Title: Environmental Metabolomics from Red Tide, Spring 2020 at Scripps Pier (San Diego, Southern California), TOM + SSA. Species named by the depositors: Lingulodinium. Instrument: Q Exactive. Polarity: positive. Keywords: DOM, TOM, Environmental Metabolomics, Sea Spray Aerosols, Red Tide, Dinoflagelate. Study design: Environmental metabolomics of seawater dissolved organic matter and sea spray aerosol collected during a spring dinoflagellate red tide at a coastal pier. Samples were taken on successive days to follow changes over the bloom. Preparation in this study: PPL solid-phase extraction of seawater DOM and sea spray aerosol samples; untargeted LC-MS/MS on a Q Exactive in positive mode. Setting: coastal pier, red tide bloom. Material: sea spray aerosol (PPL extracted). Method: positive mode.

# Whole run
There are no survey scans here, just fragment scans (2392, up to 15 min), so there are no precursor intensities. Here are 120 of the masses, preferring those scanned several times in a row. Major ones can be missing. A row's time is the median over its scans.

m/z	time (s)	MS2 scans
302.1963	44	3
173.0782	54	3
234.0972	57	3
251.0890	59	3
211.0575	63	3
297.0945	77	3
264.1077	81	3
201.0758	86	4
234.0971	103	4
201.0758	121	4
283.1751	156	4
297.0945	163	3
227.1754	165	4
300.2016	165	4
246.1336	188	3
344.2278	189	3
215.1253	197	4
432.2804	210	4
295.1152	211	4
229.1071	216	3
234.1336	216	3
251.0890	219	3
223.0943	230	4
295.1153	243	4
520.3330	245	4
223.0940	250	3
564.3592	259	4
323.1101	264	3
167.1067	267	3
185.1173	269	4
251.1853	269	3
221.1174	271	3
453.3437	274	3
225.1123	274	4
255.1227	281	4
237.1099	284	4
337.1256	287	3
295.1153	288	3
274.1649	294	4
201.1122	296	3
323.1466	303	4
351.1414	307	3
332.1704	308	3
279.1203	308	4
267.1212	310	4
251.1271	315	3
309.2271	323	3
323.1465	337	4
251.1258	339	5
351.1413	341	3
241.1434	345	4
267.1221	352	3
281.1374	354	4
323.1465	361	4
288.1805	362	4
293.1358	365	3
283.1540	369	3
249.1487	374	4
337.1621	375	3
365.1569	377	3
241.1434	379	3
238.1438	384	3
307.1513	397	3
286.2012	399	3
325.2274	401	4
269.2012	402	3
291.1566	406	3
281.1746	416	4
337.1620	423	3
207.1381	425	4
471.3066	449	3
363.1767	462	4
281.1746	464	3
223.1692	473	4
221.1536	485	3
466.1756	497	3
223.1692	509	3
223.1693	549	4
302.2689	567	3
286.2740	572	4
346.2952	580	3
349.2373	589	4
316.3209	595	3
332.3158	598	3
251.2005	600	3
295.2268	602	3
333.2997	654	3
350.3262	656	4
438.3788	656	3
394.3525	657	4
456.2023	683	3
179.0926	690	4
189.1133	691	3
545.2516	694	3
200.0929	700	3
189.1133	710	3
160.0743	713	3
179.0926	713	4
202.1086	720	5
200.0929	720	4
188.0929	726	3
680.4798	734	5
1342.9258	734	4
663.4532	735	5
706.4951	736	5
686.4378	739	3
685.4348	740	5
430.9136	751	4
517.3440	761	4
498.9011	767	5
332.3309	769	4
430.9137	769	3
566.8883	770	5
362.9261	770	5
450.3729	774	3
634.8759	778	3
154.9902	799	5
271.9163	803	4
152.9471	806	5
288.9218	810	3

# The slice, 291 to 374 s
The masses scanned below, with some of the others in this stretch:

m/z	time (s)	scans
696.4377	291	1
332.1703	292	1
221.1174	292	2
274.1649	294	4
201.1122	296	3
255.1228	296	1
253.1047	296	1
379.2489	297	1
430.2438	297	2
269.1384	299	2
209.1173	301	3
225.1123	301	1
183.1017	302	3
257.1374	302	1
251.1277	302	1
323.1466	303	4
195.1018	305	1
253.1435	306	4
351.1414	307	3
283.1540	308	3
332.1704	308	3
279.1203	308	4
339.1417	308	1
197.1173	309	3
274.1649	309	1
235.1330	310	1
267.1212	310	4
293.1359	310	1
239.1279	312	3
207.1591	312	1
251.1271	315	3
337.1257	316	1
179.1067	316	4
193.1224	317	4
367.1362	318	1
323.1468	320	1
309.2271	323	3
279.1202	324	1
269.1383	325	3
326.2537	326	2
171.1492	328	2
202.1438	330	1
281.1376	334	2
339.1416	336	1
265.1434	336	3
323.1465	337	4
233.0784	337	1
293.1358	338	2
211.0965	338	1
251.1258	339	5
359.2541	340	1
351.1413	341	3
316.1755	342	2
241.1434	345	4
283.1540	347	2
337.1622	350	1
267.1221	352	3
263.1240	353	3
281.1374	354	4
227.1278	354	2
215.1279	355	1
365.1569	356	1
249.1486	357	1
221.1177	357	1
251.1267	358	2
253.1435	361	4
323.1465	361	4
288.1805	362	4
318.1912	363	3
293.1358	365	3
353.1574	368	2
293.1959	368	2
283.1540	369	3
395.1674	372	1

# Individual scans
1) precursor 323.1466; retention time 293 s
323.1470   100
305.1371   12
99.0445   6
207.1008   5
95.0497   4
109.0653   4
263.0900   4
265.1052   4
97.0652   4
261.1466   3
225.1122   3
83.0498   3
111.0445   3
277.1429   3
Ion C15H24NaO6+, likely [M+Na]+ of C15H24O6; structure open. Estimated probability 0.81.
Assigned peaks:
- 323.1470: C15H24NaO6+ (precursor)
- 305.1371: C15H22NaO5+
- 277.1429: C14H22NaO4+
- 265.1052: C12H18NaO5+
- 263.0900: C12H16NaO5+
- 261.1466: C14H22NaO3+
- 225.1122: C12H17O4+
- 207.1008: C10H16NaO3+
- 111.0445: C6H7O2+
- 109.0653: C7H9O+
- 99.0445: C5H7O2+
- 97.0652: C6H9O+
- 95.0497: C6H7O+
- 83.0498: C5H7O+

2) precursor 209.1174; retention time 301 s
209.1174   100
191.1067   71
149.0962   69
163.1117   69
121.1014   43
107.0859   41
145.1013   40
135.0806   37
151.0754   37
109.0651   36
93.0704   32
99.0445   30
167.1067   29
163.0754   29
Level 3: related to the [M+H-H2O]+ ion of 5-(6-Methyl-6-hydroxyheptyl)furan-2(5H)-one, CC(C)(O)CCCCCC1C=CC(=O)O1, with +O -H2 (+13.9793 Da). (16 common, 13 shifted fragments) Ion formula C12H17O3+. Treat the relationship as a lead only.
Assigned peaks:
- 209.1174: C12H17O3+ (precursor)
- 191.1067: C12H15O2+
- 163.1117: C11H15O+
- 163.0754: C10H11O2+
- 149.0962: C10H13O+
- 109.0651: C7H9O+
- 107.0859: C8H11+
- 99.0445: C5H7O2+
- 93.0704: C7H9+

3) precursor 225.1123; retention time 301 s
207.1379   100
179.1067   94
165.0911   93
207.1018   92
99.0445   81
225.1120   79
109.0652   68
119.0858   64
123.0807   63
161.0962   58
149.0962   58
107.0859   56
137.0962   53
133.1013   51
The ion is C12H17O4+. Estimated probability 1.00.
Assigned peaks:
- 225.1120: C12H17O4+ (precursor)
- 207.1018: C12H15O3+
- 179.1067: C11H15O2+
- 165.0911: C10H13O2+
- 161.0962: C11H13O+
- 149.0962: C10H13O+
- 137.0962: C9H13O+
- 133.1013: C10H13+
- 119.0858: C9H11+
- 109.0652: C7H9O+
- 107.0859: C8H11+
- 99.0445: C5H7O2+

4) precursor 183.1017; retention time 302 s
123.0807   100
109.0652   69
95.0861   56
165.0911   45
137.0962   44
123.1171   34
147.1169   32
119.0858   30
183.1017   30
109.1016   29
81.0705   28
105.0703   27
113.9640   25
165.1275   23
The ion is C10H15O3+. Estimated probability 0.99.
Assigned peaks:
- 183.1017: C10H15O3+ (precursor)
- 165.0911: C10H13O2+
- 137.0962: C9H13O+
- 119.0858: C9H11+
- 109.1016: C8H13+
- 109.0652: C7H9O+
- 105.0703: C8H9+
- 95.0861: C7H11+
- 81.0705: C6H9+

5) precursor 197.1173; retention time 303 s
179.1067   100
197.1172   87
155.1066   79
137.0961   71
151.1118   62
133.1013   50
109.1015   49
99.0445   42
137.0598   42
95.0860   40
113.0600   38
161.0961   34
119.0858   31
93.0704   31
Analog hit: 5-(6-Methyl-6-hydroxyheptyl)furan-2(5H)-one | CC(C)(O)CCCCCC1C=CC(=O)O1 | [M+H-H2O]+ | delta +1.9793 | +O -CH2. 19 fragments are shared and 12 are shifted. Ion formula C11H17O3+. The scaffold is a hypothesis.
Assigned peaks:
- 197.1172: C11H17O3+ (precursor)
- 179.1067: C11H15O2+
- 161.0961: C11H13O+
- 151.1118: C10H15O+
- 137.0961: C9H13O+
- 137.0598: C8H9O2+
- 133.1013: C10H13+
- 119.0858: C9H11+
- 113.0600: C6H9O2+
- 109.1015: C8H13+
- 99.0445: C5H7O2+
- 95.0860: C7H11+
- 93.0704: C7H9+

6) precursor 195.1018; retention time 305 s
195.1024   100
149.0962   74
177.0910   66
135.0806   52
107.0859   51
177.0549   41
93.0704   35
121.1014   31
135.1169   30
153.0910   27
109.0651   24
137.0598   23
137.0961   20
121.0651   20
The ion is C11H15O3+. Estimated probability 1.00.
Assigned peaks:
- 195.1024: C11H15O3+ (precursor)
- 177.0910: C11H13O2+
- 153.0910: C9H13O2+
- 149.0962: C10H13O+
- 137.0961: C9H13O+
- 137.0598: C8H9O2+
- 121.0651: C8H9O+
- 109.0651: C7H9O+
- 107.0859: C8H11+
- 93.0704: C7H9+

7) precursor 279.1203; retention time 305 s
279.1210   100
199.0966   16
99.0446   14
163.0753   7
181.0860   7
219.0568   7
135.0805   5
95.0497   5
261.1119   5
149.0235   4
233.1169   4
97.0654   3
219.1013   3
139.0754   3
Ion C13H20NaO5+, likely [M+Na]+ of C13H20O5; structure open. Estimated probability 0.95.
Assigned peaks:
- 279.1210: C13H20NaO5+ (precursor)
- 199.0966: C10H15O4+
- 181.0860: C10H13O3+
- 163.0753: C10H11O2+
- 149.0235: C8H5O3+
- 139.0754: C8H11O2+
- 99.0446: C5H7O2+
- 97.0654: C6H9O+
- 95.0497: C6H7O+

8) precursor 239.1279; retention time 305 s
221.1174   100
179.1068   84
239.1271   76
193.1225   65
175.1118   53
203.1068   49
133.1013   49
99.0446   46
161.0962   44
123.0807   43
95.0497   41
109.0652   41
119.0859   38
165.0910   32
The ion is C13H19O4+. Estimated probability 1.00.
Assigned peaks:
- 239.1271: C13H19O4+ (precursor)
- 221.1174: C13H17O3+
- 203.1068: C13H15O2+
- 193.1225: C12H17O2+
- 179.1068: C11H15O2+
- 175.1118: C12H15O+
- 165.0910: C10H13O2+
- 161.0962: C11H13O+
- 133.1013: C10H13+
- 119.0859: C9H11+
- 109.0652: C7H9O+
- 99.0446: C5H7O2+
- 95.0497: C6H7O+

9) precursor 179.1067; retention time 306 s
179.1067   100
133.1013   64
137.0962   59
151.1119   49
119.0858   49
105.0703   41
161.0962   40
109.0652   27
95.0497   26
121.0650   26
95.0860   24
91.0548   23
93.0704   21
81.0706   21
The ion is C11H15O2+. Estimated probability 1.00.
Assigned peaks:
- 179.1067: C11H15O2+ (precursor)
- 161.0962: C11H13O+
- 151.1119: C10H15O+
- 137.0962: C9H13O+
- 133.1013: C10H13+
- 121.0650: C8H9O+
- 119.0858: C9H11+
- 109.0652: C7H9O+
- 105.0703: C8H9+
- 95.0860: C7H11+
- 95.0497: C6H7O+
- 93.0704: C7H9+
- 91.0548: C7H7+
- 81.0706: C6H9+

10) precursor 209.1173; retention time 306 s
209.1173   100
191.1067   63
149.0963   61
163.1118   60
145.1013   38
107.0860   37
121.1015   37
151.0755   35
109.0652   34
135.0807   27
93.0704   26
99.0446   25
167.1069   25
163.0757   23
The ion is C12H17O3+. Estimated probability 1.00.
Assigned peaks:
- 209.1173: C12H17O3+ (precursor)
- 191.1067: C12H15O2+
- 167.1069: C10H15O2+
- 163.1118: C11H15O+
- 163.0757: C10H11O2+
- 151.0755: C9H11O2+
- 149.0963: C10H13O+
- 145.1013: C11H13+
- 109.0652: C7H9O+
- 107.0860: C8H11+
- 99.0446: C5H7O2+
- 93.0704: C7H9+

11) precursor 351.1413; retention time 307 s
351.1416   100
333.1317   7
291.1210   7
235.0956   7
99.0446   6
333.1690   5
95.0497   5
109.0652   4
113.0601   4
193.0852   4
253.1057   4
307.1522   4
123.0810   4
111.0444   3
Ion C16H24NaO7+, likely [M+Na]+ of C16H24O7; structure open. Estimated probability 0.77.
Assigned peaks:
- 351.1416: C16H24NaO7+ (precursor)
- 333.1317: C16H22NaO6+
- 307.1522: C15H24NaO5+
- 291.1210: C14H20NaO5+
- 253.1057: C11H18NaO5+
- 235.0956: C11H16NaO4+
- 193.0852: C9H14NaO3+
- 113.0601: C6H9O2+
- 111.0444: C6H7O2+
- 109.0652: C7H9O+
- 99.0446: C5H7O2+
- 95.0497: C6H7O+

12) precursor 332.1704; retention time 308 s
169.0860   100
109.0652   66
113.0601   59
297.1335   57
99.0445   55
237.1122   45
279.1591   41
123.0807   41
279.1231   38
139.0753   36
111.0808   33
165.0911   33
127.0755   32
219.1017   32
Ion C15H26NO7+, likely [M+NH4]+ of C15H22O7; structure open. Estimated probability 0.96.
Assigned peaks:
- 297.1335: C15H21O6+
- 279.1231: C15H19O5+
- 237.1122: C13H17O4+
- 219.1017: C13H15O3+
- 169.0860: C9H13O3+
- 165.0911: C10H13O2+
- 139.0753: C8H11O2+
- 127.0755: C7H11O2+
- 113.0601: C6H9O2+
- 111.0808: C7H11O+
- 109.0652: C7H9O+
- 99.0445: C5H7O2+

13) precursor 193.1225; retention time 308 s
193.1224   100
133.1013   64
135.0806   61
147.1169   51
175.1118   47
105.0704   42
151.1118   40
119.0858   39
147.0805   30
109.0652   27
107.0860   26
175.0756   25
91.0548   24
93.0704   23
The ion is C12H17O2+. Estimated probability 1.00.
Assigned peaks:
- 193.1224: C12H17O2+ (precursor)
- 175.1118: C12H15O+
- 151.1118: C10H15O+
- 147.1169: C11H15+
- 147.0805: C10H11O+
- 133.1013: C10H13+
- 119.0858: C9H11+
- 109.0652: C7H9O+
- 107.0860: C8H11+
- 105.0704: C8H9+
- 93.0704: C7H9+
- 91.0548: C7H7+

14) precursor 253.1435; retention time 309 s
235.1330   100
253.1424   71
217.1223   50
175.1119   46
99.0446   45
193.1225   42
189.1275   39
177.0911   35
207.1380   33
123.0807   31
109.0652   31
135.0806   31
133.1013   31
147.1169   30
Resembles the [M+H-H2O]+ spectrum of artemisinin (CC1CCC2C(C)C(=O)OC3OC4(C)CCC1C32OO4, m/z 265.1434); the precursor differs by -C. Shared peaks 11, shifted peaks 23. That gives C14H21O4+. The formula is firmer than the structure.
Assigned peaks:
- 253.1424: C14H21O4+ (precursor)
- 235.1330: C14H19O3+
- 217.1223: C14H17O2+
- 207.1380: C13H19O2+
- 193.1225: C12H17O2+
- 189.1275: C13H17O+
- 177.0911: C11H13O2+
- 175.1119: C12H15O+
- 147.1169: C11H15+
- 133.1013: C10H13+
- 109.0652: C7H9O+
- 99.0446: C5H7O2+

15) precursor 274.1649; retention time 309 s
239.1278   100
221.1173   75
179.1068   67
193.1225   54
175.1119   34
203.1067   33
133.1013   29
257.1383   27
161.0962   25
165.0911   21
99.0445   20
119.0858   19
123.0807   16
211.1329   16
Elutes with scan 7, and the two masses fit one molecule, C13H20O5, as [M+Na]+ there and [M+NH4]+ here. The ion is then C13H24NO5+.
Assigned peaks:
- 257.1383: C13H21O5+
- 239.1278: C13H19O4+
- 221.1173: C13H17O3+
- 211.1329: C12H19O3+
- 203.1067: C13H15O2+
- 193.1225: C12H17O2+
- 179.1068: C11H15O2+
- 175.1119: C12H15O+
- 165.0911: C10H13O2+
- 161.0962: C11H13O+
- 133.1013: C10H13+
- 119.0858: C9H11+
- 99.0445: C5H7O2+

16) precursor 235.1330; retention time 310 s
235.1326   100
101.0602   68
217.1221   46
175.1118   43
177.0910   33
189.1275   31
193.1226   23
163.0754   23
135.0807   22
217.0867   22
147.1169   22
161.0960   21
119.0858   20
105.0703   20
The ion is C14H19O3+. Estimated probability 1.00.
Assigned peaks:
- 235.1326: C14H19O3+ (precursor)
- 217.1221: C14H17O2+
- 193.1226: C12H17O2+
- 189.1275: C13H17O+
- 177.0910: C11H13O2+
- 175.1118: C12H15O+
- 163.0754: C10H11O2+
- 161.0960: C11H13O+
- 147.1169: C11H15+
- 119.0858: C9H11+
- 105.0703: C8H9+
- 101.0602: C5H9O2+

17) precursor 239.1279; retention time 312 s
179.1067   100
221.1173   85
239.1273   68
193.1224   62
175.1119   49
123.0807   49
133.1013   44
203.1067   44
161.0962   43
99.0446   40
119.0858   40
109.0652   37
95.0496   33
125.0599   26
The ion is C13H19O4+. Estimated probability 1.00.
Assigned peaks:
- 239.1273: C13H19O4+ (precursor)
- 221.1173: C13H17O3+
- 203.1067: C13H15O2+
- 193.1224: C12H17O2+
- 179.1067: C11H15O2+
- 175.1119: C12H15O+
- 161.0962: C11H13O+
- 133.1013: C10H13+
- 125.0599: C7H9O2+
- 119.0858: C9H11+
- 109.0652: C7H9O+
- 99.0446: C5H7O2+
- 95.0496: C6H7O+

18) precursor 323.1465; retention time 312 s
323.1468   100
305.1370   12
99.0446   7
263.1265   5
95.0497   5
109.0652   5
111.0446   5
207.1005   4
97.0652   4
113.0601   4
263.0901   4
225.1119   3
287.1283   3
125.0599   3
The ion is C15H24NaO6+. Estimated probability 0.91.
Assigned peaks:
- 323.1468: C15H24NaO6+ (precursor)
- 305.1370: C15H22NaO5+
- 263.1265: C13H20NaO4+
- 263.0901: C12H16NaO5+
- 225.1119: C12H17O4+
- 207.1005: C10H16NaO3+
- 125.0599: C7H9O2+
- 113.0601: C6H9O2+
- 111.0446: C6H7O2+
- 109.0652: C7H9O+
- 99.0446: C5H7O2+
- 97.0652: C6H9O+
- 95.0497: C6H7O+

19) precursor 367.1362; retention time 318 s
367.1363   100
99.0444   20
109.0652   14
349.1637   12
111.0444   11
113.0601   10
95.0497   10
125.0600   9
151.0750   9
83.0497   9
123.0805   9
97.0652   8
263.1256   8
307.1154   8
Ion formula probably C16H24NaO8+. Estimated probability 0.88.
Assigned peaks:
- 367.1363: C16H24NaO8+ (precursor)
- 307.1154: C14H20NaO6+
- 263.1256: C13H20NaO4+
- 151.0750: C9H11O2+
- 125.0600: C7H9O2+
- 113.0601: C6H9O2+
- 111.0444: C6H7O2+
- 109.0652: C7H9O+
- 99.0444: C5H7O2+
- 97.0652: C6H9O+
- 95.0497: C6H7O+
- 83.0497: C5H7O+

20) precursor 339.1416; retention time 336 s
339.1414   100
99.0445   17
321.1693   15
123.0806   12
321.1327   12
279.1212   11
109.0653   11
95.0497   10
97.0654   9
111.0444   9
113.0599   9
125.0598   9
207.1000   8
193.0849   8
Ion C15H24NaO7+, likely [M+Na]+ of C15H24O7; structure open. Estimated probability 0.78.
Assigned peaks:
- 339.1414: C15H24NaO7+ (precursor)
- 321.1327: C15H22NaO6+
- 279.1212: C13H20NaO5+
- 207.1000: C10H16NaO3+
- 193.0849: C9H14NaO3+
- 125.0598: C7H9O2+
- 113.0599: C6H9O2+
- 111.0444: C6H7O2+
- 109.0653: C7H9O+
- 99.0445: C5H7O2+
- 97.0654: C6H9O+
- 95.0497: C6H7O+

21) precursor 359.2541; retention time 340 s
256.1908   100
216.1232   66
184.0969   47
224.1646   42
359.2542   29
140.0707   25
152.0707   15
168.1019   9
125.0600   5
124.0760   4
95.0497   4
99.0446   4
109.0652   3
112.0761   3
Tentative formulas, best first: C18H35N2O5+, score 0.74. Top candidate: [M+H]+ of C18H34N2O5. If C18H35N2O5+: assigned product ions: 256.1908 C14H26NO3+, 224.1646 C13H22NO2+, 216.1232 C10H18NO4+, 184.0969 C9H14NO3+, 168.1019 C9H14NO2+, 152.0707 C8H10NO2+, 140.0707 C7H10NO2+, 125.0600 C7H9O2+, 124.0760 C7H10NO+. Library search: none.

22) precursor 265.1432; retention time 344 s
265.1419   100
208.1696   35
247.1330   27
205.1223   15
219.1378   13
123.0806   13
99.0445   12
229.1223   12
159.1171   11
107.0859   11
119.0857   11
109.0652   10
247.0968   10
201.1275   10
Precursor loses H2O to 247.1330, 2 H2O to 229.1223, CH2O2 to 219.1378, C2H4O2 to 205.1223. Low-mass fragments fit 159.1171 C12H15+, 119.0857 C9H11+, 109.0652 C7H9O+, 107.0859 C8H11+, 99.0445 C5H7O2+. No confident formula. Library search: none.

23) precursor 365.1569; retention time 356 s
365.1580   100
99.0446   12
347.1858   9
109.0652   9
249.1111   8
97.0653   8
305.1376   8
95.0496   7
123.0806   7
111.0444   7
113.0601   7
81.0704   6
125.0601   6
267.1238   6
Ion formula probably C17H26NaO7+. Estimated probability 0.86.
Ranked candidates for C17H26O7 [M+Na]+:
- CCOC(=O)C(C)=CC1(C)OC(C)C(C)(OC(C)=O)C1OC(C)=O: 6%
- CCOC(=O)C=CC1(C)OC2(C)C(C)OC(C)(C1O)C2OC(C)=O (in silico): 5%
- none of these: 89%
Assigned peaks:
- 365.1580: C17H26NaO7+ (precursor)
- 305.1376: C15H22NaO5+
- 267.1238: C14H19O5+
- 249.1111: C12H18NaO4+
- 125.0601: C7H9O2+
- 113.0601: C6H9O2+
- 111.0444: C6H7O2+
- 109.0652: C7H9O+
- 99.0446: C5H7O2+
- 97.0653: C6H9O+
- 95.0496: C6H7O+
- 81.0704: C6H9+

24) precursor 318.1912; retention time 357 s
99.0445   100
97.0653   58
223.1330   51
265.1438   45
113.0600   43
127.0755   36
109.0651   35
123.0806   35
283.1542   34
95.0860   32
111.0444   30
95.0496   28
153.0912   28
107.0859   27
Ion formula probably C15H28NO6+. Estimated probability 0.84.
Assigned peaks:
- 283.1542: C15H23O5+
- 265.1438: C15H21O4+
- 223.1330: C13H19O3+
- 153.0912: C9H13O2+
- 127.0755: C7H11O2+
- 113.0600: C6H9O2+
- 111.0444: C6H7O2+
- 109.0651: C7H9O+
- 107.0859: C8H11+
- 99.0445: C5H7O2+
- 97.0653: C6H9O+
- 95.0860: C7H11+
- 95.0496: C6H7O+

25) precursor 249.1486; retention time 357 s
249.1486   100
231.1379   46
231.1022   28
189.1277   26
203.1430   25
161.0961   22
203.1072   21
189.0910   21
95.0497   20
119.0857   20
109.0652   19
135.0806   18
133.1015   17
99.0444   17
Ion C15H21O3+, likely [M+H]+ of C15H20O3; structure open. Estimated probability 0.82. Likely class: Prenol lipids.
Assigned peaks:
- 249.1486: C15H21O3+ (precursor)
- 231.1379: C15H19O2+
- 203.1430: C14H19O+
- 203.1072: C13H15O2+
- 189.1277: C13H17O+
- 189.0910: C12H13O2+
- 161.0961: C11H13O+
- 133.1015: C10H13+
- 119.0857: C9H11+
- 109.0652: C7H9O+
- 99.0444: C5H7O2+
- 95.0497: C6H7O+

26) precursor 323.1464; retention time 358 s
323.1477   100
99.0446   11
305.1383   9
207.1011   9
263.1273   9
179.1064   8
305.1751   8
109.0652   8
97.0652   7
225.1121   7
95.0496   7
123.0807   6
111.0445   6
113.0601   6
Ion C15H24NaO6+, likely [M+Na]+ of C15H24O6; structure open. Estimated probability 0.71.
Assigned peaks:
- 323.1477: C15H24NaO6+ (precursor)
- 225.1121: C12H17O4+
- 179.1064: C11H15O2+
- 113.0601: C6H9O2+
- 111.0445: C6H7O2+
- 109.0652: C7H9O+
- 99.0446: C5H7O2+
- 97.0652: C6H9O+
- 95.0496: C6H7O+

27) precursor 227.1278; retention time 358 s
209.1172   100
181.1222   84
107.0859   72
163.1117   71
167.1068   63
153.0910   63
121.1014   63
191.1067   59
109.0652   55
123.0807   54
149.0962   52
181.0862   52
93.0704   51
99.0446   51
Ion C12H19O4+, likely [M+H]+ of C12H18O4; structure open. Estimated probability 0.85.
Assigned peaks:
- 209.1172: C12H17O3+
- 191.1067: C12H15O2+
- 181.1222: C11H17O2+
- 181.0862: C10H13O3+
- 167.1068: C10H15O2+
- 163.1117: C11H15O+
- 153.0910: C9H13O2+
- 149.0962: C10H13O+
- 109.0652: C7H9O+
- 107.0859: C8H11+
- 99.0446: C5H7O2+
- 93.0704: C7H9+

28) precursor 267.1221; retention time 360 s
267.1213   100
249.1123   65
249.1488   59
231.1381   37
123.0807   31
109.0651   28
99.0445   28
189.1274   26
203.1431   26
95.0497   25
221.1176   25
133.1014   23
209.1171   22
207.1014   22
Precursor loses H2O to 249.1123, CH2O2 to 221.1176, C2H4O2 to 207.1014. Low-mass fragments fit 133.1014 C10H13+, 109.0651 C7H9O+, 99.0445 C5H7O2+, 95.0497 C6H7O+. No confident formula. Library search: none.

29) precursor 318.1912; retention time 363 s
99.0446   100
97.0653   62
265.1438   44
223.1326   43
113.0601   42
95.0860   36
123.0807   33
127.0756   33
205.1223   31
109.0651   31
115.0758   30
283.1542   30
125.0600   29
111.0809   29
Appears at about the same time as scan 26, and the two masses fit one molecule, C15H24O6, as [M+Na]+ there and [M+NH4]+ here. So this ion is probably C15H28NO6+.
Assigned peaks:
- 283.1542: C15H23O5+
- 265.1438: C15H21O4+
- 205.1223: C13H17O2+
- 127.0756: C7H11O2+
- 125.0600: C7H9O2+
- 115.0758: C6H11O2+
- 113.0601: C6H9O2+
- 111.0809: C7H11O+
- 109.0651: C7H9O+
- 99.0446: C5H7O2+
- 97.0653: C6H9O+
- 95.0860: C7H11+

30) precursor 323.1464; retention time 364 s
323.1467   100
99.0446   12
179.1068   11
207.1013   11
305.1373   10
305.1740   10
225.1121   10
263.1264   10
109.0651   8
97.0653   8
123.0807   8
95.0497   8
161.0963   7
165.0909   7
Ion C15H24NaO6+, likely [M+Na]+ of C15H24O6; structure open. Estimated probability 0.71.
Assigned peaks:
- 323.1467: C15H24NaO6+ (precursor)
- 305.1373: C15H22NaO5+
- 263.1264: C13H20NaO4+
- 225.1121: C12H17O4+
- 207.1013: C12H15O3+
- 179.1068: C11H15O2+
- 165.0909: C10H13O2+
- 161.0963: C11H13O+
- 109.0651: C7H9O+
- 99.0446: C5H7O2+
- 97.0653: C6H9O+
- 95.0497: C6H7O+

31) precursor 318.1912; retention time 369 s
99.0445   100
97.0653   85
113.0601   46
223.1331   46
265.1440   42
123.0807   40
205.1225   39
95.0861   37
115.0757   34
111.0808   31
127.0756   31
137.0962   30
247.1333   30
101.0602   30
Comes out with scan 26, and the two masses fit one molecule, C15H24O6, as [M+Na]+ there and [M+NH4]+ here. That would make the ion C15H28NO6+.
Assigned peaks:
- 265.1440: C15H21O4+
- 247.1333: C15H19O3+
- 223.1331: C13H19O3+
- 205.1225: C13H17O2+
- 137.0962: C9H13O+
- 127.0756: C7H11O2+
- 115.0757: C6H11O2+
- 113.0601: C6H9O2+
- 111.0808: C7H11O+
- 101.0602: C5H9O2+
- 99.0445: C5H7O2+
- 97.0653: C6H9O+
- 95.0861: C7H11+

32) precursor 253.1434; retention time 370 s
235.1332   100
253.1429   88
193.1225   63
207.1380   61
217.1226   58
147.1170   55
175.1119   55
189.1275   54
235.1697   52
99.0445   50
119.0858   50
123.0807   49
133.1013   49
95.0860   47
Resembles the [M+H-H2O]+ spectrum of artemisinin (CC1CCC2C(C)C(=O)OC3OC4(C)CCC1C32OO4, m/z 265.1434); the precursor differs by -C. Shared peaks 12, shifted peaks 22. That gives C14H21O4+. The formula is firmer than the structure.
Assigned peaks:
- 253.1429: C14H21O4+ (precursor)
- 235.1332: C14H19O3+
- 217.1226: C14H17O2+
- 207.1380: C13H19O2+
- 193.1225: C12H17O2+
- 189.1275: C13H17O+
- 175.1119: C12H15O+
- 147.1170: C11H15+
- 133.1013: C10H13+
- 119.0858: C9H11+
- 99.0445: C5H7O2+
- 95.0860: C7H11+

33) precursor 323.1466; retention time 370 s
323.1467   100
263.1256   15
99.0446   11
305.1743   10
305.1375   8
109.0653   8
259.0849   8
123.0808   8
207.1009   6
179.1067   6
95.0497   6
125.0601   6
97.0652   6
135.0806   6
Ion C15H24NaO6+, likely [M+Na]+ of C15H24O6; structure open. Estimated probability 0.77.
Assigned peaks:
- 323.1467: C15H24NaO6+ (precursor)
- 305.1375: C15H22NaO5+
- 263.1256: C13H20NaO4+
- 179.1067: C11H15O2+
- 125.0601: C7H9O2+
- 109.0653: C7H9O+
- 99.0446: C5H7O2+
- 97.0652: C6H9O+
- 95.0497: C6H7O+

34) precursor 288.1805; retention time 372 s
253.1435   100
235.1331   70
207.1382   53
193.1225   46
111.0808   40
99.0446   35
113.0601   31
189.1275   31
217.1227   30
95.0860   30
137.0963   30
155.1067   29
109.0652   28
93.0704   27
The ion is C14H26NO5+. Estimated probability 1.00.
Assigned peaks:
- 253.1435: C14H21O4+
- 235.1331: C14H19O3+
- 217.1227: C14H17O2+
- 207.1382: C13H19O2+
- 193.1225: C12H17O2+
- 189.1275: C13H17O+
- 155.1067: C9H15O2+
- 137.0963: C9H13O+
- 113.0601: C6H9O2+
- 111.0808: C7H11O+
- 109.0652: C7H9O+
- 99.0446: C5H7O2+
- 95.0860: C7H11+
- 93.0704: C7H9+

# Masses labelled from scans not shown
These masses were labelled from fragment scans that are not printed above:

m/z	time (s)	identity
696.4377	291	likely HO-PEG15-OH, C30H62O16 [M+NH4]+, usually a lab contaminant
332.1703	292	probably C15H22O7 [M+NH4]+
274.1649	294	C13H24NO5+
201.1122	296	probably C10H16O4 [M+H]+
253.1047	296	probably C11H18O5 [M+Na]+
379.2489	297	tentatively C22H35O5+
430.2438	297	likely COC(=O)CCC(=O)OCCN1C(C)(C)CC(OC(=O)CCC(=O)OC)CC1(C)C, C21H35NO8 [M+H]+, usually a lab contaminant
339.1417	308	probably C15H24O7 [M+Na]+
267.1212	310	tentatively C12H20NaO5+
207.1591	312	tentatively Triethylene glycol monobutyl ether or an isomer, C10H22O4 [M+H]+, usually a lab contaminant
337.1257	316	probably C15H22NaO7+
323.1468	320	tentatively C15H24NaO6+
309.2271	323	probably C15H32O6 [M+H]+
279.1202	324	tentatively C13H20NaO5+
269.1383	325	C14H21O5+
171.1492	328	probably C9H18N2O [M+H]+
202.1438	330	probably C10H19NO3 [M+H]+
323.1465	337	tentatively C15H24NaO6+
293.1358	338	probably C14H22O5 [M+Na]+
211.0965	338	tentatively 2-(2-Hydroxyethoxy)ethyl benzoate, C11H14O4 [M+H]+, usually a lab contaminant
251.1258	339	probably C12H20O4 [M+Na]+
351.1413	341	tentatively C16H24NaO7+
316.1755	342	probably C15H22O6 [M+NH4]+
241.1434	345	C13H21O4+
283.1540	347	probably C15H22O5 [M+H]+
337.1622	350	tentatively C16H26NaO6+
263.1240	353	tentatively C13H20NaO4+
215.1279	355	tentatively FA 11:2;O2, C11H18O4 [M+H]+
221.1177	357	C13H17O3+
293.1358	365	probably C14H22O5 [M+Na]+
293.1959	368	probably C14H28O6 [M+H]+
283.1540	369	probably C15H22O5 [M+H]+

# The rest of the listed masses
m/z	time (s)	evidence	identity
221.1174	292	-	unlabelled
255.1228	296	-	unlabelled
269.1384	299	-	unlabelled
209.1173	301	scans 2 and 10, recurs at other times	C12H17O3+ (perhaps background, or a peak's tail)
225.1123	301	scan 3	C12H17O4+
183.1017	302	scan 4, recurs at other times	C10H15O3+ (perhaps background, or a peak's tail)
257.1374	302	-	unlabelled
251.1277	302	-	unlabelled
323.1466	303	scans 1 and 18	probably C15H24O6 [M+Na]+
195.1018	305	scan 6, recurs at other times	C11H15O3+ (perhaps background, or a peak's tail)
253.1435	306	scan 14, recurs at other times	C14H21O4+ (perhaps background, or a peak's tail)
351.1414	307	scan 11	probably C16H24O7 [M+Na]+
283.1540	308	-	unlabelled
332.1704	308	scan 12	probably C15H22O7 [M+NH4]+
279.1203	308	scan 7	probably C13H20O5 [M+Na]+
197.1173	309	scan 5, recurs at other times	C11H17O3+ (perhaps background, or a peak's tail)
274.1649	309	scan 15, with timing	probably [M+NH4]+ of the molecule that gives 279.1203 (C13H20O5)
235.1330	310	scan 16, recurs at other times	C14H19O3+ (perhaps background, or a peak's tail)
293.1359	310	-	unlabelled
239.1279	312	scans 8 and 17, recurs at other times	C13H19O4+ (perhaps background, or a peak's tail)
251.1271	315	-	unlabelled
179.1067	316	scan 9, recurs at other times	C11H15O2+ (perhaps background, or a peak's tail)
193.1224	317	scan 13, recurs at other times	C12H17O2+ (perhaps background, or a peak's tail)
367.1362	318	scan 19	tentatively C16H24NaO8+
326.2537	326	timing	probably [M+NH4]+ of the molecule that gives 309.2271 (C15H32O6)
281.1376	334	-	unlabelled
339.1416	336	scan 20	probably C15H24O7 [M+Na]+
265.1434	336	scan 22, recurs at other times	unlabelled (perhaps background, or a peak's tail)
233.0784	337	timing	probably [M+Na]+ of the molecule that gives 211.0965 (tentatively 2-(2-Hydroxyethoxy)ethyl benzoate), usually a lab contaminant
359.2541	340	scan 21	unlabelled
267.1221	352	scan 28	unlabelled
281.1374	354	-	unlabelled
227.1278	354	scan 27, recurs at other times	probably C12H18O4 [M+H]+ (perhaps background, or a peak's tail)
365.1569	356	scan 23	tentatively C17H26NaO7+
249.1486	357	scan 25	probably C15H20O3 [M+H]+
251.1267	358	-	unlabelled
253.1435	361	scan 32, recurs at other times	C14H21O4+ (perhaps background, or a peak's tail)
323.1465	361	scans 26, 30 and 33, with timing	probably [M+Na]+ of the molecule that gives 318.1912 (C15H24O6)
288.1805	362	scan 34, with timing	probably [M+NH4]+ of the molecule that gives 293.1358 (C14H22O5)
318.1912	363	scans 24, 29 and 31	probably C15H24O6 [M+NH4]+
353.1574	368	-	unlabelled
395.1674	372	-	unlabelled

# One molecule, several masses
- At 308 s, 2 masses probably come from one molecule, C13H20O5: 279.1203 [M+Na]+ and 274.1649 [M+NH4]+.
- At 323 s, 2 masses probably come from one molecule, C15H32O6: 309.2271 [M+H]+ and 326.2537 [M+NH4]+.
- At 338 s, 2 masses probably come from one molecule, tentatively 2-(2-Hydroxyethoxy)ethyl benzoate (C11H14O4), usually a lab contaminant: 211.0965 [M+H]+ and 233.0784 [M+Na]+.
- At 363 s, 2 masses probably come from one molecule, C15H24O6: 318.1912 [M+NH4]+ and 323.1465 [M+Na]+.
- At 365 s, 2 masses probably come from one molecule, C14H22O5: 293.1358 [M+Na]+ and 288.1805 [M+NH4]+.